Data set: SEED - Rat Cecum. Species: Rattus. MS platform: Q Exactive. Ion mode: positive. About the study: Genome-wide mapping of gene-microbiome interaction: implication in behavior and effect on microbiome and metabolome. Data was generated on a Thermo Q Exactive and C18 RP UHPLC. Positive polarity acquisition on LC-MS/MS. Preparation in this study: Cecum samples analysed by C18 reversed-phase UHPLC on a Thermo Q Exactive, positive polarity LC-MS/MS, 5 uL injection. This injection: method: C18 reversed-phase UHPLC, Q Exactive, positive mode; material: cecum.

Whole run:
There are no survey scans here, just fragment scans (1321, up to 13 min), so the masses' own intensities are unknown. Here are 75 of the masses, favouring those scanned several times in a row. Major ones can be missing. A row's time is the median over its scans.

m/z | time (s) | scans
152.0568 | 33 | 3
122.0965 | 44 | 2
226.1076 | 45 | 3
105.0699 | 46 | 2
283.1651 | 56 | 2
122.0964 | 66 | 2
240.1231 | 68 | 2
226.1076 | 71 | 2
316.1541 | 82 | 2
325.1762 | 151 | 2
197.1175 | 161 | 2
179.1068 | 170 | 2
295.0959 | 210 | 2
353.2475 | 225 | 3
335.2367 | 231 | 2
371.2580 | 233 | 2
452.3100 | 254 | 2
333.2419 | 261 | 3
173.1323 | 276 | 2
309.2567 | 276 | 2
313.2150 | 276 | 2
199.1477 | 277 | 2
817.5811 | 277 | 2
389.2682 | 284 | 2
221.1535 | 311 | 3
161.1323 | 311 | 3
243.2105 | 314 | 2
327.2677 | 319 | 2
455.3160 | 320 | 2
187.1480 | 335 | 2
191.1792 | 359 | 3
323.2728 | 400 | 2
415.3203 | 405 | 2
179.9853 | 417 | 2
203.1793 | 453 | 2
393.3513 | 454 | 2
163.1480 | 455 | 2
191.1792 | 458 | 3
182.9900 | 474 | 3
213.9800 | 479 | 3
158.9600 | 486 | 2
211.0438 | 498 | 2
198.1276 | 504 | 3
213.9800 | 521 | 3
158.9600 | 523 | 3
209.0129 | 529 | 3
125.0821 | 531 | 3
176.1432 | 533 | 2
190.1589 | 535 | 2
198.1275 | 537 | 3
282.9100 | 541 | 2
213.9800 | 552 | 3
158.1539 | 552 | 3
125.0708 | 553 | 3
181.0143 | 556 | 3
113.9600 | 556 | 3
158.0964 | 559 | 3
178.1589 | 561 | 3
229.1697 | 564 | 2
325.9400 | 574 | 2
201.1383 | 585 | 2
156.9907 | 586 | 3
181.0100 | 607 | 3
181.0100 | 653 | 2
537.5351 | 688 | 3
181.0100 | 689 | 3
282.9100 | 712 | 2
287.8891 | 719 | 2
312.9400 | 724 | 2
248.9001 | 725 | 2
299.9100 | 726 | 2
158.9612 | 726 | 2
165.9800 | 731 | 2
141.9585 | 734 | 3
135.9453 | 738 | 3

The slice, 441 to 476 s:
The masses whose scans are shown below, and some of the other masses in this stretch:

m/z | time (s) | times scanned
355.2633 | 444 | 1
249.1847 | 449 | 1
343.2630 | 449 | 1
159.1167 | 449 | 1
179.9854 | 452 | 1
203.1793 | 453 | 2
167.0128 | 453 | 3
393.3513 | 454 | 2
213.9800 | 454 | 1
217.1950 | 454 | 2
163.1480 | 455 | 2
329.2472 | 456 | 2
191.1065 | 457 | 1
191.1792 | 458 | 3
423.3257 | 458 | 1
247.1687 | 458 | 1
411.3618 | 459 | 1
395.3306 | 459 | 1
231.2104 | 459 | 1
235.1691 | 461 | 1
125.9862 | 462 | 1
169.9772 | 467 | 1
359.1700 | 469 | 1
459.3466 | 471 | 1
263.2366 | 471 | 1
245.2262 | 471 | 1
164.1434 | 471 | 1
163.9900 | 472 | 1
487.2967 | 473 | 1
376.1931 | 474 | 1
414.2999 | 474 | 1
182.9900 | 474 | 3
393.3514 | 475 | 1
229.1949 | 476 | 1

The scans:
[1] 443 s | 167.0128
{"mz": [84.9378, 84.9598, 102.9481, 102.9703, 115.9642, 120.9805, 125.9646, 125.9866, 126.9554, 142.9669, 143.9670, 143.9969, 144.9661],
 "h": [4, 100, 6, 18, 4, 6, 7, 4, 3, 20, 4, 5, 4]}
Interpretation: Reads as inorganic or metal-containing ion.

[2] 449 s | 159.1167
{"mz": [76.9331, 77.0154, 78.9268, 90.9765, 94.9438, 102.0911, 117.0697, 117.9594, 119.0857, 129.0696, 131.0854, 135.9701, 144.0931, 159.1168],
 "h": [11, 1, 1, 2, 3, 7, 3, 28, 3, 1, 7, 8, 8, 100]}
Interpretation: Composition C12H15+; not identified further. Possibly formed in the source.

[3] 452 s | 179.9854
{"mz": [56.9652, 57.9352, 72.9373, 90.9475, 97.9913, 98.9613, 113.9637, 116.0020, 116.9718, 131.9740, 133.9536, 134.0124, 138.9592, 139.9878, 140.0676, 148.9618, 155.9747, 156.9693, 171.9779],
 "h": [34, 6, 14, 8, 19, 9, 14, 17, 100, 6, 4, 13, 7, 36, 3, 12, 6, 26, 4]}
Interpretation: Reads as inorganic or metal-containing ion.

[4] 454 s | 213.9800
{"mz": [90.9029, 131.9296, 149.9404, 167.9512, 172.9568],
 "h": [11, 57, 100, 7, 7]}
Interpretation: Reads as inorganic or metal-containing ion.

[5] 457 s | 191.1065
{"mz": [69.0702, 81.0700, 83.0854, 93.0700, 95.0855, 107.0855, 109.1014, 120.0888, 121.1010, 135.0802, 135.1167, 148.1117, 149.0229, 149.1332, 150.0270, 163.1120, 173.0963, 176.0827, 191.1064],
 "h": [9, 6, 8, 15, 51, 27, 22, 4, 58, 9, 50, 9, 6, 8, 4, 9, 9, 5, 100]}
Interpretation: Composition C12H15O2+; not identified further. A better scan would help confirm this.
Annotated peaks: 69.0702: C5H9+ (C7H6O2 lost); 81.0700: C6H9+ (C6H6O2 lost); 83.0854: C6H11+ (C6H4O2 lost); 93.0700: C7H9+ (C5H6O2 lost); 95.0855: C7H11+ (C5H4O2 lost); 107.0855: C8H11+ (C4H4O2 lost); 109.1014: C8H13+ (C4H2O2 lost); 121.1010: C9H13+ (C3H2O2 lost); 135.0802: C9H11O+ (C3H4O lost); 135.1167: C10H15+ (C2O2 lost); 163.1120: C11H15O+ (CO lost); 173.0963: C12H13O+ (H2O lost); 191.1064: C12H15O2+ (precursor)

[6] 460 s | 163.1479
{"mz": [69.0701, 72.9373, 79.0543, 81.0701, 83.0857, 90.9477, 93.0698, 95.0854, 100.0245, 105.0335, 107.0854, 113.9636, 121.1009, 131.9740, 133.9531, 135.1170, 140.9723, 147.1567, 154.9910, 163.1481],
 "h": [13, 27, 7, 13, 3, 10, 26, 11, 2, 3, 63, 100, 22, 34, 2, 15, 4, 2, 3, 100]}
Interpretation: Composition C12H19+; not identified further. A better scan would help confirm this.
Annotated peaks: 69.0701: C5H9+ (C7H10 lost); 79.0543: C6H7+ (C6H12 lost); 81.0701: C6H9+ (C6H10 lost); 93.0698: C7H9+ (C5H10 lost); 95.0854: C7H11+ (C5H8 lost); 107.0854: C8H11+ (C4H8 lost); 121.1009: C9H13+ (C3H6 lost); 135.1170: C10H15+ (C2H4 lost); 163.1481: C12H19+ (precursor)

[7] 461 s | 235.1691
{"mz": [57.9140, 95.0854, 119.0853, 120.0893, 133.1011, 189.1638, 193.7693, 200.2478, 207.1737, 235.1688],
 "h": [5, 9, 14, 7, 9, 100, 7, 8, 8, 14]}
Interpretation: Likely formula C15H22O2 ([M+H]+, ion C15H23O2+).
Annotated peaks: 95.0854: C7H11+ (C8H12O2 lost); 119.0853: C9H11+ (C6H12O2 lost); 133.1011: C10H13+ (C5H10O2 lost); 189.1638: C14H21+ (CH2O2 lost); 207.1737: C14H23O+ (CO lost); 235.1688: C15H23O2+ (precursor)

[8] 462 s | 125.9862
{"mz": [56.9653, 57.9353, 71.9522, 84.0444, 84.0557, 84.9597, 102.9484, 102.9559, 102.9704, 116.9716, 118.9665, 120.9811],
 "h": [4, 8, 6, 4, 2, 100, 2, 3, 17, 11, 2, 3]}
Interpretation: Reads as inorganic or metal-containing ion.

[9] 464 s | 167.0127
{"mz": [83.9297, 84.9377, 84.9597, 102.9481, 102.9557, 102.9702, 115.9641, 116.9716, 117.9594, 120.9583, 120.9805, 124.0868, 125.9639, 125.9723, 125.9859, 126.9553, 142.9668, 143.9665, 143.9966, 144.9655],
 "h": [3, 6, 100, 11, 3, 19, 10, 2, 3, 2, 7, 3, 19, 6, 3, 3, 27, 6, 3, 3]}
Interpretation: Reads as inorganic or metal-containing ion.

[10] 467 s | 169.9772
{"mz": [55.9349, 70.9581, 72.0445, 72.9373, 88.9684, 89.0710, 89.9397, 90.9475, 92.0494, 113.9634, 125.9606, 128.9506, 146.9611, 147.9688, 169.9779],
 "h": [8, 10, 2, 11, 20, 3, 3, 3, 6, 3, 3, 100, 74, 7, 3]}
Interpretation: Reads as inorganic or metal-containing ion.

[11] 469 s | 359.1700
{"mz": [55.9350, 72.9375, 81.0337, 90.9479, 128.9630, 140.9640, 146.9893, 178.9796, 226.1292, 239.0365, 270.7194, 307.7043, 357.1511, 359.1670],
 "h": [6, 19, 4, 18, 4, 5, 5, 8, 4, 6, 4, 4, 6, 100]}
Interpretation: Likely iron adduct ion: FeC17H35O2S+. A better scan would help confirm this.

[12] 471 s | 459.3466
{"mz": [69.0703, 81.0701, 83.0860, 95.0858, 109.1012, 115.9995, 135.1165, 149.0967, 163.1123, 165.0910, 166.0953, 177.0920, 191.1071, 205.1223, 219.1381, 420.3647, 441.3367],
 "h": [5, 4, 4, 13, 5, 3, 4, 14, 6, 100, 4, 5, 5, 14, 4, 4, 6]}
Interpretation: Likely formula C29H46O4 ([M+H]+, ion C29H47O4+). Likely class: Prenol lipids.
Annotated peaks: 69.0703: C5H9+; 81.0701: C6H9+; 83.0860: C6H11+; 95.0858: C7H11+; 109.1012: C8H13+; 149.0967: C10H13O+; 163.1123: C11H15O+; 165.0910: C10H13O2+; 191.1071: C12H15O2+; 205.1223: C13H17O2+; 219.1381: C14H19O2+; 441.3367: C29H45O3+ (H2O lost)
Ranked candidates for C29H46O4 [M+H]+: CC(=CCCC(C)CCCC(C)CCCC1(C)CCc2c(C)c(O)c(C)c(C)c2O1)C(=O)O (in silico) 0.09; Cc1c(C)c2c(c(C=O)c1O)CCC(C)(C(=O)CCC(C)CCCC(C)CCCC(C)C)O2 0.07; Cc1c(C)c2c(c(C)c1OCCCCC(=O)O)CCC(C)(C=CCC(C)CCCC(C)C)O2 0.04; none of these 0.80

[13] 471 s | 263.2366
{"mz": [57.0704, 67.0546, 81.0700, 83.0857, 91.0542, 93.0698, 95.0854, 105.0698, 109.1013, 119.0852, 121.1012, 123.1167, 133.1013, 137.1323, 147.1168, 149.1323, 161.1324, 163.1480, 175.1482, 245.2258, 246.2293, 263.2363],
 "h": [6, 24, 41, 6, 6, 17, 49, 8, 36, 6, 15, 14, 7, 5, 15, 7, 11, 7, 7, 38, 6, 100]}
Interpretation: Composition C18H31O+; not identified further. Likely class: Fatty Acyls.
Annotated peaks: 57.0704: C4H9+; 67.0546: C5H7+ (C13H24O lost); 81.0700: C6H9+ (C12H22O lost); 83.0857: C6H11+ (C12H20O lost); 91.0542: C7H7+ (C11H24O lost); 93.0698: C7H9+ (C11H22O lost); 95.0854: C7H11+ (C11H20O lost); 105.0698: C8H9+ (C10H22O lost); 109.1013: C8H13+ (C10H18O lost); 119.0852: C9H11+ (C9H20O lost); 121.1012: C9H13+ (C9H18O lost); 123.1167: C9H15+ (C9H16O lost); 133.1013: C10H13+ (C8H18O lost); 137.1323: C10H17+ (C8H14O lost); 147.1168: C11H15+ (C7H16O lost); 149.1323: C11H17+ (C7H14O lost); 161.1324: C12H17+ (C6H14O lost); 163.1480: C12H19+ (C6H12O lost); 175.1482: C13H19+ (C5H12O lost); 245.2258: C18H29+ (H2O lost); 263.2363: C18H31O+ (precursor)

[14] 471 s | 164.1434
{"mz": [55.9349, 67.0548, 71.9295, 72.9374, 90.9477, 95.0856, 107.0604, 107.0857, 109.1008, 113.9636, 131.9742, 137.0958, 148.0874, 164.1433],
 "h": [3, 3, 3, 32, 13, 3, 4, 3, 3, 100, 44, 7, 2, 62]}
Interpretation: Reads as inorganic or metal-containing ion.

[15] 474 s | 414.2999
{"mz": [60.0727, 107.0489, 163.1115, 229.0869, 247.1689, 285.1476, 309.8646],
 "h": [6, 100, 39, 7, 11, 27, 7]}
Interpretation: Likely formula C26H36O3 ([M+NH4]+, ion C26H40NO3+).
Annotated peaks: 107.0489: C7H7O+; 163.1115: C11H15O+; 247.1689: C16H23O2+ (C10H17NO lost); 285.1476: C18H21O3+ (C8H19N lost)

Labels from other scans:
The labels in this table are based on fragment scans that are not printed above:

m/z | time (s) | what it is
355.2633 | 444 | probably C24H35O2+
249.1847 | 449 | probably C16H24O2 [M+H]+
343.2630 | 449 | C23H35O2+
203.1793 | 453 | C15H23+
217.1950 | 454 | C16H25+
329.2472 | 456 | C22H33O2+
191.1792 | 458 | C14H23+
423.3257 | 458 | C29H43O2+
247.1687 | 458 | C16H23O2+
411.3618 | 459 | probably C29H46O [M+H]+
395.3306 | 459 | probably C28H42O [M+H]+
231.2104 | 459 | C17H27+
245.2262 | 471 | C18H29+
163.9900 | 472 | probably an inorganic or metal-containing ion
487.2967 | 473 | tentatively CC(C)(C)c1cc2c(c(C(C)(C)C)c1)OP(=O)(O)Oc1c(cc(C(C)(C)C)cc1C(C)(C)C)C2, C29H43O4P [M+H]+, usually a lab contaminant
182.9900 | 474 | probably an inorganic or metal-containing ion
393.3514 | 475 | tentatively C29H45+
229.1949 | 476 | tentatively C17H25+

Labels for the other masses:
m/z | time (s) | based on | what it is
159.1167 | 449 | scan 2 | probably C12H15+
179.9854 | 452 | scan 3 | probably an inorganic or metal-containing ion
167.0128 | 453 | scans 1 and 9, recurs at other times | probably an inorganic or metal-containing ion (perhaps background, or a peak's tail)
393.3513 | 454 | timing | probably [M+H-H2O]+ of the molecule that gives 411.3618 (C29H46O)
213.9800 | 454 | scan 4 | probably an inorganic or metal-containing ion
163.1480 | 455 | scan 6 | probably C12H19+
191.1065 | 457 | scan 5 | probably C12H15O2+
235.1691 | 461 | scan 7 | probably C15H22O2 [M+H]+
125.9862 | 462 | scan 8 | probably an inorganic or metal-containing ion
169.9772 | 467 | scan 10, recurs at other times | probably an inorganic or metal-containing ion (perhaps background, or a peak's tail)
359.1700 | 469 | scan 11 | probably an iron adduct ion
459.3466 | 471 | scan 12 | probably C29H46O4 [M+H]+
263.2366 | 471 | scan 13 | C18H31O+
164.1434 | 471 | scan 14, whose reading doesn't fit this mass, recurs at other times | unknown (perhaps background, or a peak's tail)
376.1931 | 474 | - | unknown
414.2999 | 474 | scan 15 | probably C26H36O3 [M+NH4]+

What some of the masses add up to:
- At 459 s, 2 masses probably come from one molecule, C29H46O: 411.3618 [M+H]+ and 393.3513 [M+H-H2O]+.